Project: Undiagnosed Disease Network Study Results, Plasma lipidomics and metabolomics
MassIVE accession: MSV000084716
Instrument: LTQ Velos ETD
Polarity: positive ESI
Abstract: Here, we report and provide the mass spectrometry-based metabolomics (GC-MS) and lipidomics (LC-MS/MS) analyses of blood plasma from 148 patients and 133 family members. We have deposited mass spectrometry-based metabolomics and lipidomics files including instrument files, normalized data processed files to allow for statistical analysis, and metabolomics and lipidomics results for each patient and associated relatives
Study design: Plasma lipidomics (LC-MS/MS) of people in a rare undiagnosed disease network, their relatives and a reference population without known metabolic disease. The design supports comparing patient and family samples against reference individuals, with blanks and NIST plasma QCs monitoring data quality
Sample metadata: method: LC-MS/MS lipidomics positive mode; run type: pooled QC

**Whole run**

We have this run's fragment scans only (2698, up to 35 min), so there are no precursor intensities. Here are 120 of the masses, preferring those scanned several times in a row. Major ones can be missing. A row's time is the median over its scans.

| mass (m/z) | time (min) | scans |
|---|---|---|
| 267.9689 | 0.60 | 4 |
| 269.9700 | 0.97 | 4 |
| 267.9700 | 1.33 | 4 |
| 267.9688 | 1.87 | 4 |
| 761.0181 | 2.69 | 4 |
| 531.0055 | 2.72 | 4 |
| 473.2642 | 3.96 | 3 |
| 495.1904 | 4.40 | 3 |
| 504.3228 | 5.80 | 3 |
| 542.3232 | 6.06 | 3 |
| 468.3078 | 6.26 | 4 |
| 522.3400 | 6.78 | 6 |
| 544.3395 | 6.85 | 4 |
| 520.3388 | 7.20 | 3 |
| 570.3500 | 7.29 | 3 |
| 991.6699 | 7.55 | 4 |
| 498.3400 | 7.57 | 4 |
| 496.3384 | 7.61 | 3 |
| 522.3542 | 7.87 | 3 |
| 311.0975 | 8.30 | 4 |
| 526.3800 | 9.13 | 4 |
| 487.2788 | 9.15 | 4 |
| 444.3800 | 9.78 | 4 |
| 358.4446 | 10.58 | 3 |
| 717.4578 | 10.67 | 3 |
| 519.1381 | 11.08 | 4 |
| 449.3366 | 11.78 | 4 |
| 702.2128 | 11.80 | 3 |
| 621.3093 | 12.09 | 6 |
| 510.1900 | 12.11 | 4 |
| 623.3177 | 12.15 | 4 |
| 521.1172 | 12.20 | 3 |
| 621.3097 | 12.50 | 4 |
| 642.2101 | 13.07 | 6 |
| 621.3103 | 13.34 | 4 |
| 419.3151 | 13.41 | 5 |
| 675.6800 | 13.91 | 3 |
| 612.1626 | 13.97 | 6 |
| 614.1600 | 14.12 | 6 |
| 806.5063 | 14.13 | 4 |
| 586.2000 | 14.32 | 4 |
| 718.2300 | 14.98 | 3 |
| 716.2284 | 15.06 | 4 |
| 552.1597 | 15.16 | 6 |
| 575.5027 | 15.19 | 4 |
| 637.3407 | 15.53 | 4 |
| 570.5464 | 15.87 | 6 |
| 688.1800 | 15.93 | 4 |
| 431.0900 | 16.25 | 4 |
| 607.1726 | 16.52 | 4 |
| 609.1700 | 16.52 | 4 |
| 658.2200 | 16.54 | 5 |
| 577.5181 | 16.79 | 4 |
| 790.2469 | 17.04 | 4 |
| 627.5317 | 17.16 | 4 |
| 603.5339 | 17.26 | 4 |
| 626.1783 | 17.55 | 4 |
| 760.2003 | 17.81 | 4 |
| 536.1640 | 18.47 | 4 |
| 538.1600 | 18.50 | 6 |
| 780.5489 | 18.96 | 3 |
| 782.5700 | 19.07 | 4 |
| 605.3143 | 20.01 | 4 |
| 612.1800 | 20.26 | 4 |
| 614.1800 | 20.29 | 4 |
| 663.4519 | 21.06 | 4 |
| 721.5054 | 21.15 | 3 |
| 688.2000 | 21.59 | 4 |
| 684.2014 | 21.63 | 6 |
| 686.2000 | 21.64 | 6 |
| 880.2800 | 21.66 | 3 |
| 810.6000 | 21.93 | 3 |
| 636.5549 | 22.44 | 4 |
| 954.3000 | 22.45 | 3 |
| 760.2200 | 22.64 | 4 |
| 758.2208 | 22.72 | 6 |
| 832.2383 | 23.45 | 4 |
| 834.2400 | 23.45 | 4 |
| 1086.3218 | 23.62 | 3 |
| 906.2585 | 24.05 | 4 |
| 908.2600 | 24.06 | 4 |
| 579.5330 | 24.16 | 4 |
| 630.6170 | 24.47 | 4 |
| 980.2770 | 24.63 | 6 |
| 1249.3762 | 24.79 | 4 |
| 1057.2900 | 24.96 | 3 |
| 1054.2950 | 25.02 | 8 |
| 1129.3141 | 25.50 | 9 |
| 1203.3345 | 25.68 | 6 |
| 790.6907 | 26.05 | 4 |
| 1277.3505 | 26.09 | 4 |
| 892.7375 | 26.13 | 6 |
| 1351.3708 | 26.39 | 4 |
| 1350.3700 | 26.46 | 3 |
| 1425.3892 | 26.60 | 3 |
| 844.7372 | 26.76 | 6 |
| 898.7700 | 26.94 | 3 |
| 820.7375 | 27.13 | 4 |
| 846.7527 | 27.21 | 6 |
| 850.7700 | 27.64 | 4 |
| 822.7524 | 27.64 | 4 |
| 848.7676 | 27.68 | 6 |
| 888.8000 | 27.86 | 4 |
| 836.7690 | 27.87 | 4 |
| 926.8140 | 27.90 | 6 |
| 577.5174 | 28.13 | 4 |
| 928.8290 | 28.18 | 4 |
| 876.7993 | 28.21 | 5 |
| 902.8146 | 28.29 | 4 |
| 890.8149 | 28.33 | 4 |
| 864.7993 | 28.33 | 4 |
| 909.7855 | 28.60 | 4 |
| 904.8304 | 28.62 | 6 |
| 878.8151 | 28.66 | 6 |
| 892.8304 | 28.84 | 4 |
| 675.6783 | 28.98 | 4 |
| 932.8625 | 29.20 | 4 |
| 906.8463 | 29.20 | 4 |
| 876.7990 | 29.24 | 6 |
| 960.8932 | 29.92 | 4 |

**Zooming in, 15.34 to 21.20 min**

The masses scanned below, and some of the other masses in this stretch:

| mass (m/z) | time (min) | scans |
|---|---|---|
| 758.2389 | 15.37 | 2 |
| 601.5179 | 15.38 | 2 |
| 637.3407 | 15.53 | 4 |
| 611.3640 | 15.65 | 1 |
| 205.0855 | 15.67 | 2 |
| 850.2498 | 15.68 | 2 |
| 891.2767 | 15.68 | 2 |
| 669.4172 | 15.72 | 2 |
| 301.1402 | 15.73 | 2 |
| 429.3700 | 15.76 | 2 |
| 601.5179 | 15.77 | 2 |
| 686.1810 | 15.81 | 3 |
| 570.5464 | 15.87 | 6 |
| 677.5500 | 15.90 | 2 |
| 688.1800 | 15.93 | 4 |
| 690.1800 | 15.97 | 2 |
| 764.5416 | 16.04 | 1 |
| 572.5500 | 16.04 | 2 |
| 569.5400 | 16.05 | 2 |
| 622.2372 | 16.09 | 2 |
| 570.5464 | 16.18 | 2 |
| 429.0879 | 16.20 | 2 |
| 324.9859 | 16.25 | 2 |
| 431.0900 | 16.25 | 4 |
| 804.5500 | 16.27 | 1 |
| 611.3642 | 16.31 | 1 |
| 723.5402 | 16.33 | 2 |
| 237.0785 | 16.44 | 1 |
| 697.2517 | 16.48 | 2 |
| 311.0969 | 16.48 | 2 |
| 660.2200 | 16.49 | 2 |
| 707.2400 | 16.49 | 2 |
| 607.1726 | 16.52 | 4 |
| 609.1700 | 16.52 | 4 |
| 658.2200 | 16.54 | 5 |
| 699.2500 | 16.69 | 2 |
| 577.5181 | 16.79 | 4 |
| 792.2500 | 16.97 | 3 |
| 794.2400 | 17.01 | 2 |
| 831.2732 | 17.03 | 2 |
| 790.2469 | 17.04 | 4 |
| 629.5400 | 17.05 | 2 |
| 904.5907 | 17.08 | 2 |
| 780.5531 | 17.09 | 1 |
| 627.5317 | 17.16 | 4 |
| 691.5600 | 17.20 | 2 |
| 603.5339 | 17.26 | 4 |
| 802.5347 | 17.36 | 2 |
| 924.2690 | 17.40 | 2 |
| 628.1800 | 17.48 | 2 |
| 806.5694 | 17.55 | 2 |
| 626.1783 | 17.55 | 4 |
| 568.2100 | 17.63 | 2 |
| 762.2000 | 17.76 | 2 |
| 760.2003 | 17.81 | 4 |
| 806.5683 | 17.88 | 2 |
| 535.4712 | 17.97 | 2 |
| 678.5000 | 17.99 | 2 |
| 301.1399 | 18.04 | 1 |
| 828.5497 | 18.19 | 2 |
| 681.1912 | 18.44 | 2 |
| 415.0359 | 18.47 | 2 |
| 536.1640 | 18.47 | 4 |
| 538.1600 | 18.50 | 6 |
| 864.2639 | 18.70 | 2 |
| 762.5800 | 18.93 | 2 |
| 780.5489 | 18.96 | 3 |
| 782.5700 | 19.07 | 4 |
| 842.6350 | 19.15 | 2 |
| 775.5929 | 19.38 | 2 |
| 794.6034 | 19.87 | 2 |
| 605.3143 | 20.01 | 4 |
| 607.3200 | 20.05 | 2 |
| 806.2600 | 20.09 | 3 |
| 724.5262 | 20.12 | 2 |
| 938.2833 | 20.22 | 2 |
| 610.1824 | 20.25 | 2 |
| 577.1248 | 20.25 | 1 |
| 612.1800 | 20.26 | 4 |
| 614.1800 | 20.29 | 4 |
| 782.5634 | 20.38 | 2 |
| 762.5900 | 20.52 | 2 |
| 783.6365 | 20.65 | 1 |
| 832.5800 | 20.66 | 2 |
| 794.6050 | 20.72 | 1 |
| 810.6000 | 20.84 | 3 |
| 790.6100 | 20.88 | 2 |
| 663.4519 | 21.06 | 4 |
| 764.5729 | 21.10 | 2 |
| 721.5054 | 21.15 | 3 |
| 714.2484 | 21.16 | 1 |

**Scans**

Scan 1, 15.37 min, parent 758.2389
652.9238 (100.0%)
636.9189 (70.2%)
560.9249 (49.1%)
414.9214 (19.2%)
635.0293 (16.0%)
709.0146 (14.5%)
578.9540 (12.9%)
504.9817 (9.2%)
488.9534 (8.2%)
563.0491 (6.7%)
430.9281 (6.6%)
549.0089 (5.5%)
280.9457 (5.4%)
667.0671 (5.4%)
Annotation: Likely siloxane background ion. A better scan would help confirm this.

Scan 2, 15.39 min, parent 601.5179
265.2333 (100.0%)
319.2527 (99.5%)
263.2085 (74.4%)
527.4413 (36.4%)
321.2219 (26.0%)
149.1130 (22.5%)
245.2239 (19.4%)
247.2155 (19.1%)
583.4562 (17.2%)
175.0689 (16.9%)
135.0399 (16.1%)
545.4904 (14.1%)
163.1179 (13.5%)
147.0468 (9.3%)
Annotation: Ion formula probably C39H69O4+. Some main peaks are unassigned, so the spectrum may be mixed.

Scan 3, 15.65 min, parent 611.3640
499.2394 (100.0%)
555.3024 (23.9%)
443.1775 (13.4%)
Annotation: Ion formula probably C40H52O3P+.
Peak assignments:
- 555.3024: C36H44O3P+ (loss of C4H8)
- 499.2394: C32H36O3P+
- 443.1775: C28H28O3P+
Chance of each structure for C40H51O3P [M+H]+:
- CC(C)(C)c1ccc(OP(Oc2ccc(-c3ccccc3)cc2)Oc2ccc(C(C)(C)C)cc2C(C)(C)C)c(C(C)(C)C)c1 (in silico): 0.10
- not listed: 0.90

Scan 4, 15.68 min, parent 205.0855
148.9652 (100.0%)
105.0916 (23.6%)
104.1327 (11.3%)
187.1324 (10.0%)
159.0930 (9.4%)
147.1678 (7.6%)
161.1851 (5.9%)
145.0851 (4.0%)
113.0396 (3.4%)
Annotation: Ion formula probably C12H13O3+. A better scan would help confirm this. Some main peaks are unassigned, so the spectrum may be mixed.

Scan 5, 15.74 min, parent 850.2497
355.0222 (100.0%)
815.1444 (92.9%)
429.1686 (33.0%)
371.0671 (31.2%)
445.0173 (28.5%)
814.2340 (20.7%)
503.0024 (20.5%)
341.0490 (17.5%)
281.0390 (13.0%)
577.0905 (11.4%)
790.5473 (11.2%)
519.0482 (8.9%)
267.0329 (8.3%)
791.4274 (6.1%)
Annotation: Likely siloxane background ion. A better scan would help confirm this.

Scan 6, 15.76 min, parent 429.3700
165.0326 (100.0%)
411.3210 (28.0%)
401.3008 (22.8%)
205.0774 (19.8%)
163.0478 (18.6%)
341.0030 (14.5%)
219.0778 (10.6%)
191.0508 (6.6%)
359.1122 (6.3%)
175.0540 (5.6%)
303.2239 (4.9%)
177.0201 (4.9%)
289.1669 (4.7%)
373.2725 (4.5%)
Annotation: Composition C29H49O2+; not identified further. A better scan would help confirm this. Some main peaks are unassigned, so the spectrum may be mixed.

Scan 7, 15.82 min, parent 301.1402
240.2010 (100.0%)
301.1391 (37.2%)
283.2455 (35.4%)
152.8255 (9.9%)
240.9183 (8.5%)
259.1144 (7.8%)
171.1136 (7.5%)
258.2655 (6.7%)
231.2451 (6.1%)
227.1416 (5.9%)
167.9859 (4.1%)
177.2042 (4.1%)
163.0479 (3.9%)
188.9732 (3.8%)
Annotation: Ion formula probably C16H22NaO4+. A better scan would help confirm this. Some main peaks are unassigned, so the spectrum may be mixed.

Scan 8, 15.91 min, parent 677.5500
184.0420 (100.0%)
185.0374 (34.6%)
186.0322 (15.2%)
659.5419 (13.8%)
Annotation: Ion formula probably C37H76N2O6P+. The selected precursor is its M+2 isotope peak.

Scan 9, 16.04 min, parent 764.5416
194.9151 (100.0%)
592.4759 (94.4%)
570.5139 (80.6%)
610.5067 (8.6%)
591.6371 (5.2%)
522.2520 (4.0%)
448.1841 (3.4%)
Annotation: Ion formula probably C40H79NO10P+. A better scan would help confirm this.

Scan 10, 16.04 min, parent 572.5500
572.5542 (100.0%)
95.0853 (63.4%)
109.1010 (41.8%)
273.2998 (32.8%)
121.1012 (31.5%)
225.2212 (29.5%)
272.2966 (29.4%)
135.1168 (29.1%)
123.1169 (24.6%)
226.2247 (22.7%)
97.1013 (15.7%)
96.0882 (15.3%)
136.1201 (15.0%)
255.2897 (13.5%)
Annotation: Small ions: 135.1168 C10H15+, 123.1169 C9H15+, 121.1012 C9H13+, 109.1010 C8H13+, 97.1013 C7H13+, 95.0853 C7H11+. Formula: undetermined. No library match.

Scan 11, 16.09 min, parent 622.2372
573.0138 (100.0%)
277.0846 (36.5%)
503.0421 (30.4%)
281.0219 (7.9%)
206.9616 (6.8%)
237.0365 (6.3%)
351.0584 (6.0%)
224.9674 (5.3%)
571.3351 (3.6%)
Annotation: Likely siloxane background ion. A better scan would help confirm this.

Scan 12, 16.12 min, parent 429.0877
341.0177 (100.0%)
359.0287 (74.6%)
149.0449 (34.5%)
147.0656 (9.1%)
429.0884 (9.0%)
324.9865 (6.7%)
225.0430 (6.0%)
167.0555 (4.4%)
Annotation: Likely siloxane background ion.

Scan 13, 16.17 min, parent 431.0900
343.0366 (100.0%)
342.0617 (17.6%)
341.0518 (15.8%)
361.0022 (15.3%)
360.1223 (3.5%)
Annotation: Likely inorganic or metal-containing ion. A better scan would help confirm this.

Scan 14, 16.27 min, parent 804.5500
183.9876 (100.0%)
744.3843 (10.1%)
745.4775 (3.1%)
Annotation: Ion formula probably C46H79NO8P+. A better scan would help confirm this.

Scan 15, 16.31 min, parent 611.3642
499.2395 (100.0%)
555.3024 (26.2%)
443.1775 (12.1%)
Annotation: Ion formula probably C40H52O3P+. Class: Benzene and substituted derivatives.
Peak assignments:
- 555.3024: C36H44O3P+ (loss of C4H8)
- 499.2395: C32H36O3P+
- 443.1775: C28H28O3P+
Chance of each structure for C40H51O3P [M+H]+:
- CC(C)(C)c1ccc(OP(Oc2ccc(-c3ccccc3)cc2)Oc2ccc(C(C)(C)C)cc2C(C)(C)C)c(C(C)(C)C)c1 (in silico): 0.10
- not listed: 0.90

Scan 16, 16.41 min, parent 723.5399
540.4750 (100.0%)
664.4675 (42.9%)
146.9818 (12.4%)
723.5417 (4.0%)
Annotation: A weak lead: SM 34:2;O2, C39H77N2O6P, [M+Na]+.
Peak assignments:
- 723.5417: C39H77N2NaO6P+ precursor
- 664.4675: C36H68NNaO6P+ (loss of C3H9N)
- 146.9818: C2H5NaO4P+

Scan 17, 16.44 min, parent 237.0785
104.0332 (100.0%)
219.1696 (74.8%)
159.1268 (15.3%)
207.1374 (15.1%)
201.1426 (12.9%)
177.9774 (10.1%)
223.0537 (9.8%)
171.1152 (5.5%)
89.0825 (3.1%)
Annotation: Ion formula probably C12H14ClN2O+. A better scan would help confirm this. Some main peaks are unassigned, so the spectrum may be mixed.

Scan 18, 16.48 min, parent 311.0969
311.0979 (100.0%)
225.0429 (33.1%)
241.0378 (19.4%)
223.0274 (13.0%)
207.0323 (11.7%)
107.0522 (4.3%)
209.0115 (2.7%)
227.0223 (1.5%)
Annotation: Likely siloxane background ion.

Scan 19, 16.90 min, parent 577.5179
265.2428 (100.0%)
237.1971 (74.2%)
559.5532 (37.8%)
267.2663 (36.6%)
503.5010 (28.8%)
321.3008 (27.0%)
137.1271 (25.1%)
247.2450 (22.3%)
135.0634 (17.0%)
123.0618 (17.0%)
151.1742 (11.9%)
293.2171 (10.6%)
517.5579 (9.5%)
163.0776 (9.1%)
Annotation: Ion formula probably C37H69O4+. A better scan would help confirm this. Some main peaks are unassigned, so the spectrum may be mixed.

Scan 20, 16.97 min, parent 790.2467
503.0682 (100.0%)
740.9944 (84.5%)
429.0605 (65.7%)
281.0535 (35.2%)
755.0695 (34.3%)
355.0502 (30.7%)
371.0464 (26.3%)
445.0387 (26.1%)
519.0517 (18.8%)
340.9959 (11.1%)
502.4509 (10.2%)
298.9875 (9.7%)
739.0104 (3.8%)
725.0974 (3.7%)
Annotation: Likely siloxane background ion. A better scan would help confirm this.

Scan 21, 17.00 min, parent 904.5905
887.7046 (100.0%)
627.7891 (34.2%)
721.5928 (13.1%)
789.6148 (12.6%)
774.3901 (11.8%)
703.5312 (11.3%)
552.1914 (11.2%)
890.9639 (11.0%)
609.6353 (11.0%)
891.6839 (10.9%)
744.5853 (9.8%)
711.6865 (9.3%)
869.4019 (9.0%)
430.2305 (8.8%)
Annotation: Ion formula probably C47H87NO13P+. Some main peaks are unassigned, so the spectrum may be mixed.

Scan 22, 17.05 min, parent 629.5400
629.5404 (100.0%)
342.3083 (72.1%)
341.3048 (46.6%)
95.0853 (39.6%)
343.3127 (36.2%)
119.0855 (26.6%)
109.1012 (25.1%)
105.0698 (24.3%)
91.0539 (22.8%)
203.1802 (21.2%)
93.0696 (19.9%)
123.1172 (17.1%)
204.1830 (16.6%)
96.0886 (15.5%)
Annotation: Ion formula probably C41H71O4+. Class: Glycerolipids. The selected precursor is its M+2 isotope peak.

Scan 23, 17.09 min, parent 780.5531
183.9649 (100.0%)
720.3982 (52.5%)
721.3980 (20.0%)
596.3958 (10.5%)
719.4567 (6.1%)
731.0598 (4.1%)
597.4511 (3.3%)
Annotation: C44H79NO8P+; most likely C44H78NO8P as [M+H]+. No structure assigned.
Peak assignments:
- 183.9649: C2H3NO7P+

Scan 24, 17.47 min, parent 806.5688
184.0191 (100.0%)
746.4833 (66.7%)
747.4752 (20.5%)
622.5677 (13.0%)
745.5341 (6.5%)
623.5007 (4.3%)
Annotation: Ion formula probably C46H81NO8P+. Some main peaks are unassigned, so the spectrum may be mixed.

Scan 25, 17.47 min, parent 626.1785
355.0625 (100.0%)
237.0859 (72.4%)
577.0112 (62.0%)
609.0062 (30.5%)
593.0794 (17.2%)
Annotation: Likely siloxane background ion. A better scan would help confirm this.

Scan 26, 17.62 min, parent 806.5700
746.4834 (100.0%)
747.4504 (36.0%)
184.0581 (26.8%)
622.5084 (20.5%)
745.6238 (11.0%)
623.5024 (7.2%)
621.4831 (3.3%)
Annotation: Ion formula probably C46H81NO8P+. A better scan would help confirm this.

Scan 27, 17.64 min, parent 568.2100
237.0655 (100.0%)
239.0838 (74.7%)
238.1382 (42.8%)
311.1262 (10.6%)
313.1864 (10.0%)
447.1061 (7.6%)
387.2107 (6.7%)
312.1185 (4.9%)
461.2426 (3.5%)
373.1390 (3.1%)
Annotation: Candidate ion formulas, none certain: C29H34N3O7S+, score 0.12. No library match.

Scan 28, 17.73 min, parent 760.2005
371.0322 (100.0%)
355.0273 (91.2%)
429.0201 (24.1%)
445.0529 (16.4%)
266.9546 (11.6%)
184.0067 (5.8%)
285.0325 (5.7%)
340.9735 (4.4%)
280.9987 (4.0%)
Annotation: Likely siloxane background ion. A better scan would help confirm this.

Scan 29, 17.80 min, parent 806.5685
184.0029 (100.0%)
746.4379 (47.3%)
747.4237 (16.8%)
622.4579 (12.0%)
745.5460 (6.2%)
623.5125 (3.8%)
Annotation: C46H81NO8P+; most likely C46H80NO8P as [M+H]+. No structure assigned. A better scan would help confirm this.
Peak assignments:
- 622.4579: C36H65NO5P+

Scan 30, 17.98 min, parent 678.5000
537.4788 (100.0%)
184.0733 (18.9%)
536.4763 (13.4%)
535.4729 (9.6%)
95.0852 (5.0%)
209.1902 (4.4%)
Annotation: Likely inorganic or metal-containing ion. A better scan would help confirm this.

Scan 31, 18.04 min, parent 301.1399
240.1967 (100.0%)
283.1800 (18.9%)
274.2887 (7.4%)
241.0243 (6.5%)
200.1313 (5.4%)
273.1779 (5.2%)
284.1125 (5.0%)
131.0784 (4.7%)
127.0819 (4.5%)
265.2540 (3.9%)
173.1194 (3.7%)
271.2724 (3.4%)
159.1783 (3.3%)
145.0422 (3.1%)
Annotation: Composition C16H22NaO4+; not identified further. Another ion of the same compound would help confirm this.

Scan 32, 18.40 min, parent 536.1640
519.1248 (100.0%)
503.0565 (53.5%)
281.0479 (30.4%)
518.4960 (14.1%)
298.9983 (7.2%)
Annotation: Likely siloxane background ion. A better scan would help confirm this.

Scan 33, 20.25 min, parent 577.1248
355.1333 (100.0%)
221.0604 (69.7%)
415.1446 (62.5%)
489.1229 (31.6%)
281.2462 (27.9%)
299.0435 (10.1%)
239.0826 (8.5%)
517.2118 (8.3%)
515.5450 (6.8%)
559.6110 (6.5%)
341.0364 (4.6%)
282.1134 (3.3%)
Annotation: Likely siloxane background ion. A better scan would help confirm this.

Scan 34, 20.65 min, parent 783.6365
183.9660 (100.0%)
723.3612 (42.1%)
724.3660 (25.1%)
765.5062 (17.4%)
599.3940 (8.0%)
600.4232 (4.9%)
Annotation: Ion formula probably C45H88N2O6P+. A better scan would help confirm this.

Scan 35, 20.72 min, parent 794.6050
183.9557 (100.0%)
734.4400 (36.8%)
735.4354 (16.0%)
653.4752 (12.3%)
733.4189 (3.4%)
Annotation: Ion formula probably C46H85NO7P+. Class: Glycerophospholipids. A better scan would help confirm this.
Peak assignments:
- 653.4752: C37H68NO6P+•

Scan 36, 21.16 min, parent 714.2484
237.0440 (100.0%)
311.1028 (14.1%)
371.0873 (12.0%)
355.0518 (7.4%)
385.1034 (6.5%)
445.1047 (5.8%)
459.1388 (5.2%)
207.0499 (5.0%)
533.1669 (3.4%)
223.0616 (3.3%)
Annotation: Formula: undetermined. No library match.

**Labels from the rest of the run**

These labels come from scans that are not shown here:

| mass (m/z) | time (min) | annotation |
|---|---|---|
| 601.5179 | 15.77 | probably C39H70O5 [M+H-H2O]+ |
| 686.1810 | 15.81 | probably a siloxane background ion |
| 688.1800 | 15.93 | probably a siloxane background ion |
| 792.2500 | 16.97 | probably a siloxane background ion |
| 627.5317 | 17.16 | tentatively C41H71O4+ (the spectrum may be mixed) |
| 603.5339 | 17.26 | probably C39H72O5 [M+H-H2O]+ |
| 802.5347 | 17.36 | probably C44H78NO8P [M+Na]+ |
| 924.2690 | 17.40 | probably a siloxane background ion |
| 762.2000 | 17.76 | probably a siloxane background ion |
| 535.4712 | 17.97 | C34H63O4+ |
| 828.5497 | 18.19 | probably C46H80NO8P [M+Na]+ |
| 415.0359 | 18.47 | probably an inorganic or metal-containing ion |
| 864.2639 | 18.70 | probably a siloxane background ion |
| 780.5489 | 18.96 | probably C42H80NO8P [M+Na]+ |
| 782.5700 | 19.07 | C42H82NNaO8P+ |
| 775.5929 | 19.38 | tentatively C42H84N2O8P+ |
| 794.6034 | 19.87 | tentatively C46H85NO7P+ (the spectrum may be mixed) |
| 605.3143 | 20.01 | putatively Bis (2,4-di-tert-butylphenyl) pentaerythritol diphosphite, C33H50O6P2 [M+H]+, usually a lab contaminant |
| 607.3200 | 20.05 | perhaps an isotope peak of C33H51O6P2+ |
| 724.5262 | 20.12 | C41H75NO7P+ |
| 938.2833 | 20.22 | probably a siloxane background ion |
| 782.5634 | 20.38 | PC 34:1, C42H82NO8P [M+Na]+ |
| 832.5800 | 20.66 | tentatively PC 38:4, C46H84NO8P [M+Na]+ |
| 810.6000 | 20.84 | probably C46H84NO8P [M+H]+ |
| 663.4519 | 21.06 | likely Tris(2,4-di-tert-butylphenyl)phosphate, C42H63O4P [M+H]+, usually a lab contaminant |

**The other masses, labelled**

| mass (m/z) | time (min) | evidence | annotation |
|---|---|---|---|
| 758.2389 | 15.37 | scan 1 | probably a siloxane background ion |
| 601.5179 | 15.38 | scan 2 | tentatively C39H69O4+ (the spectrum may be mixed) |
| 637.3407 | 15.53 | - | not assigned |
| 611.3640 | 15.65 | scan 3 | tentatively C40H52O3P+ |
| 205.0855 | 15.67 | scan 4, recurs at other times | tentatively C12H13O3+ (the spectrum may be mixed) (perhaps background, or a peak's tail) |
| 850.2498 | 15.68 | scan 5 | probably a siloxane background ion |
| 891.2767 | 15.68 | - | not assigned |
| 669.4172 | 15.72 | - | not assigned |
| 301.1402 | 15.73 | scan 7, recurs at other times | tentatively C16H22NaO4+ (the spectrum may be mixed) (perhaps background, or a peak's tail) |
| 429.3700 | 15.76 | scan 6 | probably C29H49O2+ (the spectrum may be mixed) |
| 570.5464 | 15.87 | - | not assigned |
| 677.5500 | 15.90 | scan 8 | perhaps an isotope peak of C37H76N2O6P+ |
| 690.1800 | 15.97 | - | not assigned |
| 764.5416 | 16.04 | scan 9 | tentatively C40H79NO10P+ |
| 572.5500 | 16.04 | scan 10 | not assigned |
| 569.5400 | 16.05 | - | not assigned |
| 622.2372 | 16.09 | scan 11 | probably a siloxane background ion |
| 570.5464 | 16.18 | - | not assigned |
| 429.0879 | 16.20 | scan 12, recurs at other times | probably a siloxane background ion (perhaps background, or a peak's tail) |
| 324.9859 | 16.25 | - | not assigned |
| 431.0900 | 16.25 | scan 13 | probably an inorganic or metal-containing ion |
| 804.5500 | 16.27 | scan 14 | tentatively C46H79NO8P+ |
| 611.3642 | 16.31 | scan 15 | tentatively C40H52O3P+ |
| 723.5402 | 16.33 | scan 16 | tentatively SM 34:2;O2, C39H77N2O6P [M+Na]+ |
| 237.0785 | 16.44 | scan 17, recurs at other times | tentatively C12H14ClN2O+ (the spectrum may be mixed) (perhaps background, or a peak's tail) |
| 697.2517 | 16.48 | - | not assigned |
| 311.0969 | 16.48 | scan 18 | probably a siloxane background ion |
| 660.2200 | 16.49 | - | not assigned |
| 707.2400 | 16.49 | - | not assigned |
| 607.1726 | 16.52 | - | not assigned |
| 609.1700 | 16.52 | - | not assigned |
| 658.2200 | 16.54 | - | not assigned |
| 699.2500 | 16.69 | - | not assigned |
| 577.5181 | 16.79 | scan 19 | tentatively C37H69O4+ (the spectrum may be mixed) |
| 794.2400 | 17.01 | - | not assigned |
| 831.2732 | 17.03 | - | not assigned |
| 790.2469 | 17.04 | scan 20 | probably a siloxane background ion |
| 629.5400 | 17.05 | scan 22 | perhaps an isotope peak of C41H71O4+ |
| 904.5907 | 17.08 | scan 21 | tentatively C47H87NO13P+ (the spectrum may be mixed) |
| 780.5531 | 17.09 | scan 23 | probably C44H78NO8P [M+H]+ |
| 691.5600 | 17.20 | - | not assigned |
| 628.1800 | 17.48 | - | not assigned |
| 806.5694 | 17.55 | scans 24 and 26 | tentatively C46H81NO8P+ (the spectrum may be mixed) |
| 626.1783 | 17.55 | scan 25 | probably a siloxane background ion |
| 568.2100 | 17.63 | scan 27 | not assigned |
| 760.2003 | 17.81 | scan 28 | probably a siloxane background ion |
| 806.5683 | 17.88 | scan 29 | probably C46H80NO8P [M+H]+ |
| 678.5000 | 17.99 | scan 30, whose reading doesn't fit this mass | not assigned |
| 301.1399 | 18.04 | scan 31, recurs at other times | probably C16H22NaO4+ (perhaps background, or a peak's tail) |
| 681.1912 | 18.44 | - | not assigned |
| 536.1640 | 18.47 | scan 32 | probably a siloxane background ion |
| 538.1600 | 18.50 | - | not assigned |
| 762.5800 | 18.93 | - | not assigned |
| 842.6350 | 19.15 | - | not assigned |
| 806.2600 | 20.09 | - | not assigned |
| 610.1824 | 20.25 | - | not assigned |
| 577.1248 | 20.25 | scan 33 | probably a siloxane background ion |
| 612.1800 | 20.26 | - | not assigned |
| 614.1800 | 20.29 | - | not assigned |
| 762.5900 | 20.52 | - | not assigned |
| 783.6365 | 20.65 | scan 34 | tentatively C45H88N2O6P+ |
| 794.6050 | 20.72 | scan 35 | tentatively C46H85NO7P+ |
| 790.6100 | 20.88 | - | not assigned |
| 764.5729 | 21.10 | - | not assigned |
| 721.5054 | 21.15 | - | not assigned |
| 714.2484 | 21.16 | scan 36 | not assigned |